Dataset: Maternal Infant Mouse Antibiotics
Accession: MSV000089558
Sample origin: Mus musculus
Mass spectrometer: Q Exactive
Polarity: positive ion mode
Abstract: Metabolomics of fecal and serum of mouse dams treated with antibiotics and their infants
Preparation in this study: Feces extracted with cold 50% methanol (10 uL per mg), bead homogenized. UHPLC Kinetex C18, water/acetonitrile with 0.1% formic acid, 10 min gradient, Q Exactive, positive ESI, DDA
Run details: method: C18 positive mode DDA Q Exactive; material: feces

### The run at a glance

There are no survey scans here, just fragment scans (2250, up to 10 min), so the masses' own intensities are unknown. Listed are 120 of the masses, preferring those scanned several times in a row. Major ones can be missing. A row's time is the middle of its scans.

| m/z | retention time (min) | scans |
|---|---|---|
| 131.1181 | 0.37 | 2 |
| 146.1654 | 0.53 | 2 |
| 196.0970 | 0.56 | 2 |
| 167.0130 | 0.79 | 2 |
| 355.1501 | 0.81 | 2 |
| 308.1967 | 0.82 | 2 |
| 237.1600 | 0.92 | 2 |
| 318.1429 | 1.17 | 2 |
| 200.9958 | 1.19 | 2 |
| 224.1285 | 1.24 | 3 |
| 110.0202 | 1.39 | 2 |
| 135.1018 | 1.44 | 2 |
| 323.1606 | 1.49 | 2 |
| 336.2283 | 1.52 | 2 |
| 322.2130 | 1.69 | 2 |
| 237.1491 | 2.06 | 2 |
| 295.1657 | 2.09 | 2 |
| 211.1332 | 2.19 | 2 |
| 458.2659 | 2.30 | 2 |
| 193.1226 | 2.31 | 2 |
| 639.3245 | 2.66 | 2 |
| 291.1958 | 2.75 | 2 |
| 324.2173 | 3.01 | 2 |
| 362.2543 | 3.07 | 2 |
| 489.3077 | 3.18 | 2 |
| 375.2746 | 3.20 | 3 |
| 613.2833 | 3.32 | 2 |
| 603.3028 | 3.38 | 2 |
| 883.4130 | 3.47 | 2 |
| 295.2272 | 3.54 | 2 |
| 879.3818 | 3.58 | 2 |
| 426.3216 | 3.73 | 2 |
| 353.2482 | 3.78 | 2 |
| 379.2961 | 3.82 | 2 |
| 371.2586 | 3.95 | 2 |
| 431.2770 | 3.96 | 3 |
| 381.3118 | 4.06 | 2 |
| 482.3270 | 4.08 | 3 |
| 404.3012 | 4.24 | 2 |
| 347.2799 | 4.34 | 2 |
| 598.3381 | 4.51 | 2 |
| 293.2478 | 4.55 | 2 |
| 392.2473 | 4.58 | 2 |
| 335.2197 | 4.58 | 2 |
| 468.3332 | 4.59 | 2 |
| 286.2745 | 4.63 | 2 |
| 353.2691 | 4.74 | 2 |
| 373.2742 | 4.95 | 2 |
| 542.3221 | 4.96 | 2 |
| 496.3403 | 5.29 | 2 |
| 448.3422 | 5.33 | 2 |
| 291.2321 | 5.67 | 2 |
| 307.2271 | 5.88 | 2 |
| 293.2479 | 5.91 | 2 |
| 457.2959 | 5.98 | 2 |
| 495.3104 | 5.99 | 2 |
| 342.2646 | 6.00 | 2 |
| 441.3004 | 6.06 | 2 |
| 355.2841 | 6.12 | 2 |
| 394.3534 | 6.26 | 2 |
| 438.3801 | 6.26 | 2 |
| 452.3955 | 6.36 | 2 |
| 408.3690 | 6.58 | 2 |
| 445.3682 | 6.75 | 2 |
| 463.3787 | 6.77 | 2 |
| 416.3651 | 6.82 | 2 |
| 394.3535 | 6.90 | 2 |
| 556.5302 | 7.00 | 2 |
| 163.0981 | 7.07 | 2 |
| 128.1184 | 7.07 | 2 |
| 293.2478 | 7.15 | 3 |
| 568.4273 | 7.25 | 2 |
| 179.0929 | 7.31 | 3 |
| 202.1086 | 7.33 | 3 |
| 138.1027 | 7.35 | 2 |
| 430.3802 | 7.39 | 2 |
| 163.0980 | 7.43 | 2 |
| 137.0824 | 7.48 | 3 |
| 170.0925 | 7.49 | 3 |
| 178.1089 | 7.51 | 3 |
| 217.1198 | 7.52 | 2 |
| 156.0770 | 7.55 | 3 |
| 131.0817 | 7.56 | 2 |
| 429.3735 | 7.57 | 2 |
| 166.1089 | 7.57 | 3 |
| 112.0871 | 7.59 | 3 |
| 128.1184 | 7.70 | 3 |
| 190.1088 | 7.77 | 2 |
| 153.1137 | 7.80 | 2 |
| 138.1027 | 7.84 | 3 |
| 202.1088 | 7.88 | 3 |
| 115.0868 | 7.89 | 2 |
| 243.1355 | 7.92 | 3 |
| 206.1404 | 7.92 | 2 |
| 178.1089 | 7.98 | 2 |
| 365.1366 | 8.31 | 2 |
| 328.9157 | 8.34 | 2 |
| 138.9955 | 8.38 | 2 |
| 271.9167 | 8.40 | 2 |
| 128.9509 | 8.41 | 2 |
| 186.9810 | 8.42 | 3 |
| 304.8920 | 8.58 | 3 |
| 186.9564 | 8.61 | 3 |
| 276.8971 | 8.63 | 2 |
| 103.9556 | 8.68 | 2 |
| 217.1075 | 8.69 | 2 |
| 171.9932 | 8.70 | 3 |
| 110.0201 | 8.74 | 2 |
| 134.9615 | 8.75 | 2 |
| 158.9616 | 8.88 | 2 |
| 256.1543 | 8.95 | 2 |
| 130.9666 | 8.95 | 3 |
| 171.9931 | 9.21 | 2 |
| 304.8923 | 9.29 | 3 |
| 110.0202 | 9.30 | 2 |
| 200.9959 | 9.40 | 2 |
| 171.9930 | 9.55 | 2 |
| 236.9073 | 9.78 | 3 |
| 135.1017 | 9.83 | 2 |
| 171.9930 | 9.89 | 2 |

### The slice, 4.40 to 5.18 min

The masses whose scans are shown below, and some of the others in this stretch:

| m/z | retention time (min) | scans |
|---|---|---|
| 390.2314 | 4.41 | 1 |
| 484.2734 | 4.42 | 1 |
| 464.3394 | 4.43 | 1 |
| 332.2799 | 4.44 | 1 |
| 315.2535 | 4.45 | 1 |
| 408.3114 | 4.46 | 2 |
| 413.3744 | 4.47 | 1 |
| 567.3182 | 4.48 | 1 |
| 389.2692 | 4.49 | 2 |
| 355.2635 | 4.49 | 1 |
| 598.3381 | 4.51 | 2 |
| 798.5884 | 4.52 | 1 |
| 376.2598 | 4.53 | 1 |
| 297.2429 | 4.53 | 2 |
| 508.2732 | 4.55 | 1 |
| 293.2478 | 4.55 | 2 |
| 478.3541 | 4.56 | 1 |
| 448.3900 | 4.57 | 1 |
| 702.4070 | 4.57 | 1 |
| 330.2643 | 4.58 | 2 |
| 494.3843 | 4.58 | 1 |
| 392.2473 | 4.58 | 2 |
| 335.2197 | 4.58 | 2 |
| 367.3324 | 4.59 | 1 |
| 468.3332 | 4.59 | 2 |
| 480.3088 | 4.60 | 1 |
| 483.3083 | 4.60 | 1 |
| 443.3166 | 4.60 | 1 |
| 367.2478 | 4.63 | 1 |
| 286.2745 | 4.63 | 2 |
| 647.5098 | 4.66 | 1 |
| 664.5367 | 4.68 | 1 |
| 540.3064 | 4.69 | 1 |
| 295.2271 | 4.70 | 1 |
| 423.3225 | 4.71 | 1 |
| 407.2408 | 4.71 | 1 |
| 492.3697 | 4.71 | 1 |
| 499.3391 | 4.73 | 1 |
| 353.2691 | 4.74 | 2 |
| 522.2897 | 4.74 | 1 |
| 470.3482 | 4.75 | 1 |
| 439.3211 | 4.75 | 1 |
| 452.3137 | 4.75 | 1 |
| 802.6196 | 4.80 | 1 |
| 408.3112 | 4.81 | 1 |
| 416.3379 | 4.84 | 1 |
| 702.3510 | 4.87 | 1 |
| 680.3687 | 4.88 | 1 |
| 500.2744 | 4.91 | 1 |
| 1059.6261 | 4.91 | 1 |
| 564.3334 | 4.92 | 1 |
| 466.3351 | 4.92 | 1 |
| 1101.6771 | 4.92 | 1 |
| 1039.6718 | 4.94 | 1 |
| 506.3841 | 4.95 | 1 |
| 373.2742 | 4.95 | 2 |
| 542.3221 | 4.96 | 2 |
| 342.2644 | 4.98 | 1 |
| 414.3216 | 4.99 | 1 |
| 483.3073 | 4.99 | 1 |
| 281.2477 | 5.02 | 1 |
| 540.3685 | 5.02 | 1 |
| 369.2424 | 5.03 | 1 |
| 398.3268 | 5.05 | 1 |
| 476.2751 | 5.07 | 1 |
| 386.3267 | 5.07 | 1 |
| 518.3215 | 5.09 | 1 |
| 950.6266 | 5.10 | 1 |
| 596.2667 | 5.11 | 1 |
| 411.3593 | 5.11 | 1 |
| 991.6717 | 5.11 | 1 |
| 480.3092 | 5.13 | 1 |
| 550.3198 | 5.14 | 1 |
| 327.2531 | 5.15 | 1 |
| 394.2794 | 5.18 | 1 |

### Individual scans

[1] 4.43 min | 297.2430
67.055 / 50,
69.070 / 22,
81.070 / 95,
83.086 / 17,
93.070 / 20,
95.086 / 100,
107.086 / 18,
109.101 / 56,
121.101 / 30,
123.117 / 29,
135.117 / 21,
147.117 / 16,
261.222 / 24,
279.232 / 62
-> Composition C18H33O3+; not identified further. (p = 1.00).
Fragment ions:
- 279.232: C18H31O2+ (H2O lost)
- 261.222: C18H29O+ (2 H2O lost)
- 147.117: C11H15+
- 135.117: C10H15+
- 123.117: C9H15+
- 109.101: C8H13+
- 107.086: C8H11+
- 95.086: C7H11+
- 93.070: C7H9+
- 83.086: C6H11+
- 81.070: C6H9+
- 69.070: C5H9+
- 67.055: C5H7+

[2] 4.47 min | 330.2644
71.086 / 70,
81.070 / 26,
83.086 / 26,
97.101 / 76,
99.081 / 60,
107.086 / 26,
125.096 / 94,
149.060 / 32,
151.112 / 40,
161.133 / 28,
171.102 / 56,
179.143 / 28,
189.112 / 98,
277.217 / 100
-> Ion C18H36NO4+, likely [M+NH4]+ of C18H32O4; structure open. (p = 0.98). Likely class: Fatty Acyls.
Fragment ions:
- 277.217: C18H29O2+ (2 H2O + NH3 lost)
- 189.112: C9H17O4+
- 179.143: C12H19O+
- 171.102: C9H15O3+
- 161.133: C12H17+
- 151.112: C10H15O+
- 149.060: C9H9O2+
- 125.096: C8H13O+
- 107.086: C8H11+
- 99.081: C6H11O+
- 97.101: C7H13+
- 83.086: C6H11+
- 81.070: C6H9+
- 71.086: C5H11+

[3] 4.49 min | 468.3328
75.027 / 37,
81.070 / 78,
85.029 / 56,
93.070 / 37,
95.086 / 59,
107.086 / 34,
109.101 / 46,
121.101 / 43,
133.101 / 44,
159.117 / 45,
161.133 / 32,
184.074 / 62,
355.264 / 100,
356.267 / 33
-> [M+H]+ of CAR 19:3;O2, C26H45NO6 (rule-based lipid annotation). The places of the oxygens and of any double bond are not determined.
Fragment ions:
- 355.264: C24H35O2+
- 161.133: C12H17+
- 159.117: C12H15+
- 133.101: C10H13+
- 109.101: C8H13+
- 107.086: C8H11+
- 95.086: C7H11+
- 93.070: C7H9+
- 85.029: C4H5O2+
- 81.070: C6H9+

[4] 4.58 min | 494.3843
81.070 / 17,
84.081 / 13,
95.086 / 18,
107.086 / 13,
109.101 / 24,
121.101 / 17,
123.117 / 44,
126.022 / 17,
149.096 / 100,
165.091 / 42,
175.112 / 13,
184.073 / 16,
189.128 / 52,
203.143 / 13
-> Composition C29H52NO5+; not identified further. (p = 0.92).
Fragment ions:
- 203.143: C14H19O+
- 189.128: C13H17O+
- 175.112: C12H15O+
- 165.091: C10H13O2+
- 149.096: C10H13O+
- 123.117: C9H15+
- 109.101: C8H13+
- 107.086: C8H11+
- 95.086: C7H11+
- 81.070: C6H9+

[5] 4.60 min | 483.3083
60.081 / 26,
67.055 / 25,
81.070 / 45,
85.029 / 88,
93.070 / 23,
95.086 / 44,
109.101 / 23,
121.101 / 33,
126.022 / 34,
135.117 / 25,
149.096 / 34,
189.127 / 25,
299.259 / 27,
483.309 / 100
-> Ion C28H44NaO5+, likely [M+Na]+ of C28H44O5; structure open. Another ion of the same compound would help confirm this. (p = 0.91).
Fragment ions:
- 483.309: C28H44NaO5+ precursor
- 299.259: C18H35O3+
- 189.127: C13H17O+
- 149.096: C10H13O+
- 135.117: C10H15+
- 109.101: C8H13+
- 95.086: C7H11+
- 93.070: C7H9+
- 85.029: C4H5O2+
- 81.070: C6H9+
- 67.055: C5H7+

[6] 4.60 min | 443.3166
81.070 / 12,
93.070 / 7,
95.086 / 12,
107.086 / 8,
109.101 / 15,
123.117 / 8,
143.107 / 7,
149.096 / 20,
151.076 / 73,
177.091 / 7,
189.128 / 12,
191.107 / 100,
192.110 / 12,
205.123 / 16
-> Composition C28H43O4+; not identified further. (p = 1.00). Likely class: Prenol lipids.
Fragment ions:
- 205.123: C13H17O2+
- 191.107: C12H15O2+
- 189.128: C13H17O+
- 177.091: C11H13O2+
- 151.076: C9H11O2+
- 149.096: C10H13O+
- 143.107: C8H15O2+
- 123.117: C9H15+
- 109.101: C8H13+
- 107.086: C8H11+
- 95.086: C7H11+
- 93.070: C7H9+
- 81.070: C6H9+

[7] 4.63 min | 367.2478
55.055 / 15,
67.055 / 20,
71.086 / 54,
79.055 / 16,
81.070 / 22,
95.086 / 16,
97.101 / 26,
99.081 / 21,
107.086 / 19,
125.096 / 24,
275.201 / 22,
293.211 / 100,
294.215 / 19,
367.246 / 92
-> Composition C21H35O5+; not identified further. (p = 0.96).
Fragment ions:
- 367.246: C21H35O5+ precursor
- 293.211: C18H29O3+ (C3H6O2 lost)
- 275.201: C18H27O2+ (C3H8O3 lost)
- 125.096: C8H13O+
- 107.086: C8H11+
- 99.081: C6H11O+
- 97.101: C7H13+
- 95.086: C7H11+
- 81.070: C6H9+
- 79.055: C6H7+
- 71.086: C5H11+
- 67.055: C5H7+
- 55.055: C4H7+

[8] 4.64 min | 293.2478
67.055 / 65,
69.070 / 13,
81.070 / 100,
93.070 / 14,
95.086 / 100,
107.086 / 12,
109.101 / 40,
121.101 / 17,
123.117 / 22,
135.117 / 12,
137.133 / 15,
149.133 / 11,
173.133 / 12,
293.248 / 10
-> Composition C19H33O2+; not identified further. (p = 1.00). Likely class: Fatty Acyls.
Fragment ions:
- 293.248: C19H33O2+ precursor
- 149.133: C11H17+
- 137.133: C10H17+
- 135.117: C10H15+
- 123.117: C9H15+
- 109.101: C8H13+
- 107.086: C8H11+
- 95.086: C7H11+
- 93.070: C7H9+
- 81.070: C6H9+
- 69.070: C5H9+
- 67.055: C5H7+

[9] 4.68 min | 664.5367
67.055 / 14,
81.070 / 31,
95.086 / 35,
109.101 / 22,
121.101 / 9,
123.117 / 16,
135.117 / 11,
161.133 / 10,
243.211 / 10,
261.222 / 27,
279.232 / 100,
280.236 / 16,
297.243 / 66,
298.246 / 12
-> Ion C36H74NO9+, likely [M+NH4]+ of C36H70O9; structure open. (p = 0.94). Likely class: Fatty Acyls.
Fragment ions:
- 297.243: C18H33O3+
- 279.232: C18H31O2+
- 261.222: C18H29O+
- 243.211: C18H27+
- 161.133: C12H17+
- 135.117: C10H15+
- 123.117: C9H15+
- 109.101: C8H13+
- 95.086: C7H11+
- 81.070: C6H9+
- 67.055: C5H7+

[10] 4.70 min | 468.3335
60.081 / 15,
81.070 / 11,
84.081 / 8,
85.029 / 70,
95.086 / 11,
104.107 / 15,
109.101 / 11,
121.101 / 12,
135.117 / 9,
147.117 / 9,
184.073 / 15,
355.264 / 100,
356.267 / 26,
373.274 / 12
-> acylcarnitine; CAR 19:3;O2; C26H45NO6; [M+H]+. Only the carbons, unsaturation and extra oxygens of the chain are known.
Fragment ions:
- 373.274: C24H37O3+
- 355.264: C24H35O2+
- 147.117: C11H15+
- 135.117: C10H15+
- 109.101: C8H13+
- 104.107: C5H14NO+
- 95.086: C7H11+
- 85.029: C4H5O2+
- 84.081: C5H10N+
- 81.070: C6H9+
- 60.081: C3H10N+

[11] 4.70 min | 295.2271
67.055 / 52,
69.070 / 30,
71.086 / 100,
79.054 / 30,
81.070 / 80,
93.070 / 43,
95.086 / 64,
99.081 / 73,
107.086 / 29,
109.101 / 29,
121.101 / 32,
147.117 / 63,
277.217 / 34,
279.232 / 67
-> Composition C18H31O3+; not identified further. (p = 1.00).
Fragment ions:
- 277.217: C18H29O2+ (H2O lost)
- 147.117: C11H15+
- 109.101: C8H13+
- 107.086: C8H11+
- 99.081: C6H11O+
- 95.086: C7H11+
- 93.070: C7H9+
- 81.070: C6H9+
- 79.054: C6H7+
- 71.086: C5H11+
- 69.070: C5H9+
- 67.055: C5H7+

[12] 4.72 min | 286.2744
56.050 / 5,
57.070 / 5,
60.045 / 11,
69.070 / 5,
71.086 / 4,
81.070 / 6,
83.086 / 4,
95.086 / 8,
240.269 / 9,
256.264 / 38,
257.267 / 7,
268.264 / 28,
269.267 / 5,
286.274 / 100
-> Ion C17H36NO2+, likely [M+H]+ of C17H35NO2; structure open. (p = 0.84).
Candidates for C17H35NO2 [M+H]+, with the chance of each:
- 3-dehydro-15-methylhexadecasphinganine, CC(C)CCCCCCCCCCCC(=O)C(N)CO: 0.15
- 2-amino-1-hydroxyheptadecan-3-one, CCCCCCCCCCCCCCC(=O)C(N)CO: 0.07
- something else: 0.78
Fragment ions:
- 286.274: C17H36NO2+ precursor
- 268.264: C17H34NO+ (H2O lost)
- 256.264: C16H34NO+ (CH2O lost)
- 240.269: C16H34N+ (CH2O2 lost)
- 95.086: C7H11+
- 83.086: C6H11+
- 81.070: C6H9+
- 71.086: C5H11+
- 69.070: C5H9+
- 60.045: C2H6NO+
- 57.070: C4H9+
- 56.050: C3H6N+

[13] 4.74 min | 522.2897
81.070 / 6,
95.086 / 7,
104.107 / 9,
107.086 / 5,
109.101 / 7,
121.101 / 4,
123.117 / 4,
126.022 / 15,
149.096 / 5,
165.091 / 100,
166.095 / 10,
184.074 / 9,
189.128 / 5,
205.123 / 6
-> Composition C28H44NO6S+; not identified further. (p = 0.91).
Fragment ions:
- 205.123: C13H17O2+
- 189.128: C13H17O+
- 165.091: C10H13O2+
- 149.096: C10H13O+
- 126.022: C2H8NO3S+
- 123.117: C9H15+
- 109.101: C8H13+
- 107.086: C8H11+
- 104.107: C5H14NO+
- 95.086: C7H11+
- 81.070: C6H9+

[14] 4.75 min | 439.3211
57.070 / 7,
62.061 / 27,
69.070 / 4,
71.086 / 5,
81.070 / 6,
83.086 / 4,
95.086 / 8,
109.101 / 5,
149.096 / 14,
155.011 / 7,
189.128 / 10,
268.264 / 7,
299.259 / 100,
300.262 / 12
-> Ion formula probably C29H43O3+. This spectrum alone may not be enough to confirm it. (p = 0.69).
Fragment ions:
- 299.259: C18H35O3+
- 189.128: C13H17O+
- 149.096: C10H13O+
- 109.101: C8H13+
- 95.086: C7H11+
- 81.070: C6H9+
- 71.086: C5H11+
- 69.070: C5H9+
- 57.070: C4H9+

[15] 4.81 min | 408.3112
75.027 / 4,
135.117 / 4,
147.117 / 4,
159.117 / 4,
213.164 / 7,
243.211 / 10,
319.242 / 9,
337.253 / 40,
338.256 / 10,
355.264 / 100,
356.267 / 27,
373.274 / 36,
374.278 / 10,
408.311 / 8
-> Composition C24H42NO4+; not identified further. (p = 1.00). Likely class: Steroids and steroid derivatives.
Fragment ions:
- 408.311: C24H42NO4+ precursor
- 373.274: C24H37O3+ (H2O + NH3 lost)
- 355.264: C24H35O2+ (2 H2O + NH3 lost)
- 337.253: C24H33O+
- 319.242: C24H31+
- 243.211: C18H27+
- 213.164: C16H21+
- 159.117: C12H15+
- 147.117: C11H15+

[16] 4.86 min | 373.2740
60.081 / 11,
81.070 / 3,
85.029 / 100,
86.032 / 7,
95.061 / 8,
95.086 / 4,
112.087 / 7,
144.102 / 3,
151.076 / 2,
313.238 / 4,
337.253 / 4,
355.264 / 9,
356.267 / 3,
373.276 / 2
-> Composition C24H37O3+; not identified further. Possibly formed in the source. (p = 0.92).
Fragment ions:
- 373.276: C24H37O3+ precursor
- 355.264: C24H35O2+ (H2O lost)
- 85.029: C4H5O2+

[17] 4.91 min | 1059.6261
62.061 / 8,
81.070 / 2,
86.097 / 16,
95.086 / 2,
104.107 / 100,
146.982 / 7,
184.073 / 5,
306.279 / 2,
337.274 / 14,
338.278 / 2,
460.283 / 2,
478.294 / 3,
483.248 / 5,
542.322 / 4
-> By mass alone: 104.107 C5H14NO+, 86.097 C5H12N+, 62.061 C2H8NO+. Often a marker: 104.107 (choline); isomers are possible. Formula: undetermined. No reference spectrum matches.

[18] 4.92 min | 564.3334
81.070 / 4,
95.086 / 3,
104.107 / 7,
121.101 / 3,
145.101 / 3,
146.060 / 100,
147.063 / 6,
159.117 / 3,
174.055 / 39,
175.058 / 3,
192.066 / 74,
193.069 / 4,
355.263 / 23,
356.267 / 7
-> Ion C34H46NO6+, likely [M+H]+ of C34H45NO6; structure open. (p = 0.91). Likely class: Steroids and steroid derivatives.
Candidates for C34H45NO6 [M+H]+, with the chance of each:
- CC(CCC(=O)O)C1CCC2C3C(=O)CC4CC(OC(=O)CC5C(=O)Nc6ccccc65)CCC4(C)C3CCC12C (in silico): 0.14
- CC(CCC(=O)O)C1CCC2C3CCC4CC(OC(=O)CC5C(=O)Nc6ccccc65)CCC4(C)C3CC(=O)C12C (in silico): 0.05
- something else: 0.81
Fragment ions:
- 355.263: C24H35O2+
- 192.066: C10H10NO3+
- 174.055: C10H8NO2+
- 146.060: C9H8NO+
- 104.107: C5H14NO+

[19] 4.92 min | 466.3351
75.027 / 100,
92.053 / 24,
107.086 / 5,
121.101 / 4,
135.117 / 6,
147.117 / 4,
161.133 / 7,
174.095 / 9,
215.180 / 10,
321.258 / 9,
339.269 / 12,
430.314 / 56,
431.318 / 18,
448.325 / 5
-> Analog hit: Met-DCA | CSCCC(NC(=O)CCC(C)C1CCC2C3CCC4CC(O)CCC4(C)C3CC(O)C12C)C(=O)O | [M+H]+ | delta -58.0055 | -C2H2O2. Formula C27H47NO3S, [M+H]+. The formula is firmer than the structure.
Fragment ions:
- 430.314: C27H44NOS+ (2 H2O lost)
- 339.269: C24H35O+
- 321.258: C24H33+
- 215.180: C16H23+
- 174.095: C8H16NOS+
- 161.133: C12H17+
- 147.117: C11H15+
- 135.117: C10H15+
- 107.086: C8H11+
- 92.053: C3H10NS+
- 75.027: C3H7S+

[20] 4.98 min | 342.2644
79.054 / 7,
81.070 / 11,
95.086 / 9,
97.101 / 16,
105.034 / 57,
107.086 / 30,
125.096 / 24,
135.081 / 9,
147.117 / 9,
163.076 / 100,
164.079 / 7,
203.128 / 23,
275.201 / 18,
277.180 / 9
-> Ion C19H36NO4+, likely [M+NH4]+ of C19H32O4; structure open. (p = 0.97).
Fragment ions:
- 275.201: C18H27O2+
- 203.128: C10H19O4+
- 163.076: C10H11O2+
- 147.117: C11H15+
- 135.081: C9H11O+
- 125.096: C8H13O+
- 107.086: C8H11+
- 105.034: C7H5O+
- 97.101: C7H13+
- 95.086: C7H11+
- 81.070: C6H9+
- 79.054: C6H7+

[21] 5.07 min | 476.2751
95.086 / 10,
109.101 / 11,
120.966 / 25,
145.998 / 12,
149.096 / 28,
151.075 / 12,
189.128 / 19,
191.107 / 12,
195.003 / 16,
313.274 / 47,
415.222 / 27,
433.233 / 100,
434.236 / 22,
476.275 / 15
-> [M+Na]+ of C21H44NO7P. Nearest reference: LPE 16:0; the fit is partial. Belongs to lysophosphatidylethanolamine.
Fragment ions:
- 476.275: C21H44NNaO7P+ precursor
- 433.233: C19H39NaO7P+ (C2H5N lost)
- 415.222: C19H37NaO6P+ (C2H7NO lost)
- 313.274: C19H37O3+
- 195.003: C3H9NaO6P+
- 145.998: C2H6NNaO3P+
- 109.101: C8H13+
- 95.086: C7H11+

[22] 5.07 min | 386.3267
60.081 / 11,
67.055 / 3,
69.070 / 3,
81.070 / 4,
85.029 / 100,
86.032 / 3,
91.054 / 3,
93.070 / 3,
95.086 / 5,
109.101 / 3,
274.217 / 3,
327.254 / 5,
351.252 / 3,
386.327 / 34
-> [M+H]+ of CAR 15:0, C22H43NO4 (rule-based lipid annotation).
Fragment ions:
- 386.327: C22H44NO4+ precursor
- 327.254: C19H35O4+ (C3H9N lost)
- 95.086: C7H11+
- 85.029: C4H5O2+
- 60.081: C3H10N+

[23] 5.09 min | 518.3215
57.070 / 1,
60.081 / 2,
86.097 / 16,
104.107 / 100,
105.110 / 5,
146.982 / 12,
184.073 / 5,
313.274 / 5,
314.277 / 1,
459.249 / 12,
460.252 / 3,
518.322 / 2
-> LPC 16:0, C24H50NO7P, [M+Na]+ (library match). Class: lysophosphatidylcholine.
Fragment ions:
- 518.322: C24H50NNaO7P+ precursor
- 459.249: C21H41NaO7P+ (C3H9N lost)
- 313.274: C19H37O3+
- 146.982: C2H5NaO4P+
- 104.107: C5H14NO+
- 86.097: C5H12N+
- 60.081: C3H10N+
- 57.070: C4H9+

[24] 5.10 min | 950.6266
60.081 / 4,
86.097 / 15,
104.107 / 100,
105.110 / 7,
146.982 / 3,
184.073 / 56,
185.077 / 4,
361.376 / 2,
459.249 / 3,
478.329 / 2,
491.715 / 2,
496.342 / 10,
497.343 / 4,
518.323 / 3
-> By mass alone: 104.107 C5H14NO+, 86.097 C5H12N+. Often a marker: 104.107 (choline); isomers are possible. Formula: undetermined. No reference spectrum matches.

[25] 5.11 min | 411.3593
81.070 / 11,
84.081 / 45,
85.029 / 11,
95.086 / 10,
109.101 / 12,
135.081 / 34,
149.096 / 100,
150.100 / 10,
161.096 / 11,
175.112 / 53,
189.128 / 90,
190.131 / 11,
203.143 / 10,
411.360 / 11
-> C24H46N2O3, [M+H]+: FA 18:1 amide of lysine or an isomer (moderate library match). (N-acyl amide).
Fragment ions:
- 411.360: C24H47N2O3+ precursor
- 203.143: C14H19O+
- 189.128: C13H17O+
- 175.112: C12H15O+
- 161.096: C11H13O+
- 149.096: C10H13O+
- 135.081: C9H11O+
- 109.101: C8H13+
- 95.086: C7H11+
- 84.081: C5H10N+
- 81.070: C6H9+

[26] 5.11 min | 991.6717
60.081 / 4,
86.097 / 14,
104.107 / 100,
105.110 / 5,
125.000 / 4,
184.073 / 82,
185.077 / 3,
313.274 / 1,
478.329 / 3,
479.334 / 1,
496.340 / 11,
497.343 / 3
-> Appears at about the same time as scan 23, and the two masses fit one molecule, C24H50NO7P, as [M+Na]+ there and [2M+H]+ here. The ion is then C48H101N2O14P2+.
Fragment ions:
- 496.340: C24H51NO7P+
- 184.073: C5H15NO4P+
- 125.000: C2H6O4P+
- 104.107: C5H14NO+
- 86.097: C5H12N+
- 60.081: C3H10N+

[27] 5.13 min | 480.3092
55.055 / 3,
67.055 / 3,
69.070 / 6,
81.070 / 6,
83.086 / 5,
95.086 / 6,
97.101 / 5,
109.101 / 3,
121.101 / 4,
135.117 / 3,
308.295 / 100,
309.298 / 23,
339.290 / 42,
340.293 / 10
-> Fragments are those of a lysophosphatidylethanolamine. Mass fits LPE 18:1, C23H46NO7P, as [M+H]+.
Fragment ions:
- 339.290: C21H39O3+
- 308.295: C20H38NO+
- 97.101: C7H13+
- 95.086: C7H11+
- 83.086: C6H11+
- 81.070: C6H9+
- 69.070: C5H9+

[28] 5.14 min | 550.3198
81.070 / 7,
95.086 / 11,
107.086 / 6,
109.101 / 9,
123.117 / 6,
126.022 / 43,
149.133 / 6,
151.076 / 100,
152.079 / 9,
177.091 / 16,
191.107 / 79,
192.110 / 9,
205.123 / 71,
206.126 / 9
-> Composition C30H48NO6S+; not identified further. (p = 0.99).
Fragment ions:
- 205.123: C13H17O2+
- 191.107: C12H15O2+
- 177.091: C11H13O2+
- 151.076: C9H11O2+
- 149.133: C11H17+
- 126.022: C2H8NO3S+
- 123.117: C9H15+
- 109.101: C8H13+
- 107.086: C8H11+
- 95.086: C7H11+
- 81.070: C6H9+

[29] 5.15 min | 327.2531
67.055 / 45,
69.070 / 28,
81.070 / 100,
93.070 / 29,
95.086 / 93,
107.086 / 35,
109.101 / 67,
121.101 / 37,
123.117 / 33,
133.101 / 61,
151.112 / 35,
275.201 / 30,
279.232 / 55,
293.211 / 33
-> Ion C19H35O4+, likely [M+H]+ of C19H34O4; structure open. (p = 0.81). Likely class: Fatty Acyls.
Fragment ions:
- 293.211: C18H29O3+
- 279.232: C18H31O2+ (CH4O2 lost)
- 275.201: C18H27O2+
- 151.112: C10H15O+
- 133.101: C10H13+
- 123.117: C9H15+
- 109.101: C8H13+
- 107.086: C8H11+
- 95.086: C7H11+
- 93.070: C7H9+
- 81.070: C6H9+
- 69.070: C5H9+
- 67.055: C5H7+

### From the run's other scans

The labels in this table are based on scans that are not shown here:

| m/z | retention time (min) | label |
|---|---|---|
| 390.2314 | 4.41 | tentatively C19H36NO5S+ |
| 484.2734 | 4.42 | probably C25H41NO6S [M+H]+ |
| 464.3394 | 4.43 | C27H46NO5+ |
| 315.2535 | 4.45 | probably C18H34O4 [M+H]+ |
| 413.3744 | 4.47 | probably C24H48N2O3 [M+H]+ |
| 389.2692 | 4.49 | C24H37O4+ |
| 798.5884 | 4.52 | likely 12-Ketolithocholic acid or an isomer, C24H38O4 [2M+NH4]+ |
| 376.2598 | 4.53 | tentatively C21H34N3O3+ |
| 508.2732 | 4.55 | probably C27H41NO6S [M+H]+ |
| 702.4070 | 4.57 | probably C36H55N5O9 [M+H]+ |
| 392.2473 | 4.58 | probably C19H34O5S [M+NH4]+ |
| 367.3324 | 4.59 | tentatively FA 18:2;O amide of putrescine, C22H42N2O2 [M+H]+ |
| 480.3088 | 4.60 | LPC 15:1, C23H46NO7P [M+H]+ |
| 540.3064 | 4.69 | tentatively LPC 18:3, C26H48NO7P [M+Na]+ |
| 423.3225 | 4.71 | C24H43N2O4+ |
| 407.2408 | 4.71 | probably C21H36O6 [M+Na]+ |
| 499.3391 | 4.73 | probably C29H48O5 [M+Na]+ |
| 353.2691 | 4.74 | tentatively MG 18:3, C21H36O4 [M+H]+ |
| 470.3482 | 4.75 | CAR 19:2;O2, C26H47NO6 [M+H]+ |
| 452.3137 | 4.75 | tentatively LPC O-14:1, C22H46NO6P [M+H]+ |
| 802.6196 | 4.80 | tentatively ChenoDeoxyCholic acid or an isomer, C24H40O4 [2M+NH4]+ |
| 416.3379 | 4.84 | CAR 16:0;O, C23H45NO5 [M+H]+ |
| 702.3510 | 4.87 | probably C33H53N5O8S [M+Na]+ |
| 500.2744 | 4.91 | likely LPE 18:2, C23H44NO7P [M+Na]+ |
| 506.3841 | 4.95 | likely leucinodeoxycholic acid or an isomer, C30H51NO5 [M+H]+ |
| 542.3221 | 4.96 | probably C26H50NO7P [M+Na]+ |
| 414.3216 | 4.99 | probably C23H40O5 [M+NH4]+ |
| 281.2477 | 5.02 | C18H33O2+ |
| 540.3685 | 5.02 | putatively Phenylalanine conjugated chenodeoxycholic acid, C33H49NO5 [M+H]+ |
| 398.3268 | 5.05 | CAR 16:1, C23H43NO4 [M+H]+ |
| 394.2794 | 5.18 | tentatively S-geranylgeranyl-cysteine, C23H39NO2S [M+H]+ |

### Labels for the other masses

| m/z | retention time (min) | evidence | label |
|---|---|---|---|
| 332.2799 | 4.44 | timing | probably [M+NH4]+ of the molecule that gives 315.2535 (C18H34O4) |
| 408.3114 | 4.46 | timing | probably [M+NH4]+ of the molecule that gives 798.5884 (likely 12-Ketolithocholic acid or an isomer) |
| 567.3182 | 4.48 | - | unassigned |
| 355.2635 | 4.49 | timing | probably [M+H-2H2O]+ of the molecule that gives 798.5884 (likely 12-Ketolithocholic acid or an isomer) |
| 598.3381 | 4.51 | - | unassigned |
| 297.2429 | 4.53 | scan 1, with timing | probably [M+H-H2O]+ of the molecule that gives 315.2535 (C18H34O4) |
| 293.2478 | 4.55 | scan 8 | C19H33O2+ |
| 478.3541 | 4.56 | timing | probably [M+NH4]+ of the molecule that gives 483.3083 (C28H44O5) |
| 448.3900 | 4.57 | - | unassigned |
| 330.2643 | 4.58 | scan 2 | probably C18H32O4 [M+NH4]+ |
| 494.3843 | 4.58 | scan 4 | C29H52NO5+ |
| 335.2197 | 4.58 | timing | probably [M+Na]+ of the molecule that gives 330.2643 (C18H32O4) |
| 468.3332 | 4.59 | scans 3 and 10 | CAR 19:3;O2, C26H45NO6 [M+H]+ |
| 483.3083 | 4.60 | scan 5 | probably C28H44O5 [M+Na]+ |
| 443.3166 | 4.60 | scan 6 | C28H43O4+ |
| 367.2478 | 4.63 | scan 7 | C21H35O5+ |
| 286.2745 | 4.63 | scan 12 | probably C17H35NO2 [M+H]+ |
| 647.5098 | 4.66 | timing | probably [M+H]+ of the molecule that gives 664.5367 (C36H70O9) |
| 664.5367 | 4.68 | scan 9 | probably C36H70O9 [M+NH4]+ |
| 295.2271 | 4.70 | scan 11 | C18H31O3+ |
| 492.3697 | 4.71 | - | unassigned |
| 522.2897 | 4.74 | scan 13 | C28H44NO6S+ |
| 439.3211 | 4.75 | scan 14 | tentatively C29H43O3+ |
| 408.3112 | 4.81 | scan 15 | C24H42NO4+ |
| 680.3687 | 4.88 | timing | probably [M+H]+ of the molecule that gives 702.3510 (C33H53N5O8S) |
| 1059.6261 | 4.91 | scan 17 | unassigned |
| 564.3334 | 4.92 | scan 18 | probably C34H45NO6 [M+H]+ |
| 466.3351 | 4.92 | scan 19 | probably C27H47NO3S [M+H]+ |
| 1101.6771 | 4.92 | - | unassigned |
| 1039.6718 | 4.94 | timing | probably [2M+H]+ of the molecule that gives 542.3221 (C26H50NO7P) |
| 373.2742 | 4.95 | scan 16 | C24H37O3+ |
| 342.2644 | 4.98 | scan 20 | probably C19H32O4 [M+NH4]+ |
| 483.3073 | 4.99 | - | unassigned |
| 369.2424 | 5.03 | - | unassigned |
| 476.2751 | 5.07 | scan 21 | tentatively LPE 16:0 or an isomer, C21H44NO7P [M+Na]+ |
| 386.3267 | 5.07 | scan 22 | CAR 15:0, C22H43NO4 [M+H]+ |
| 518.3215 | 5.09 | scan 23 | putatively LPC 16:0, C24H50NO7P [M+Na]+ |
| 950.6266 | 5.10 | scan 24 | unassigned |
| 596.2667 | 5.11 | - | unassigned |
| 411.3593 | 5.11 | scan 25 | tentatively FA 18:1 amide of lysine or an isomer, C24H46N2O3 [M+H]+ |
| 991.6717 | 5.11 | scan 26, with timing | probably [2M+H]+ of the molecule that gives 518.3215 (putatively LPC 16:0) |
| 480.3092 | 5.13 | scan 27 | LPE 18:1, C23H46NO7P [M+H]+ |
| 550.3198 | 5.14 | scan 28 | C30H48NO6S+ |
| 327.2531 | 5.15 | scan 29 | probably C19H34O4 [M+H]+ |

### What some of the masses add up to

- At 4.45 min, 3 masses probably come from one molecule, C18H34O4: 315.2535 [M+H]+, 332.2799 [M+NH4]+ and 297.2429 [M+H-H2O]+.
- At 4.52 min, 3 masses probably come from one molecule, likely 12-Ketolithocholic acid or an isomer (C24H38O4): 798.5884 [2M+NH4]+, 408.3114 [M+NH4]+ and 355.2635 [M+H-2H2O]+.
- At 4.58 min, 2 masses probably come from one molecule, C18H32O4: 330.2643 [M+NH4]+ and 335.2197 [M+Na]+.
- At 4.60 min, 2 masses probably come from one molecule, C28H44O5: 483.3083 [M+Na]+ and 478.3541 [M+NH4]+.
- At 4.68 min, 2 masses probably come from one molecule, C36H70O9: 664.5367 [M+NH4]+ and 647.5098 [M+H]+.
- At 4.87 min, 2 masses probably come from one molecule, C33H53N5O8S: 702.3510 [M+Na]+ and 680.3687 [M+H]+.
- At 4.96 min, 2 masses probably come from one molecule, C26H50NO7P: 542.3221 [M+Na]+ and 1039.6718 [2M+H]+.
- At 5.09 min, 2 masses probably come from one molecule, putatively LPC 16:0 (C24H50NO7P): 518.3215 [M+Na]+ and 991.6717 [2M+H]+.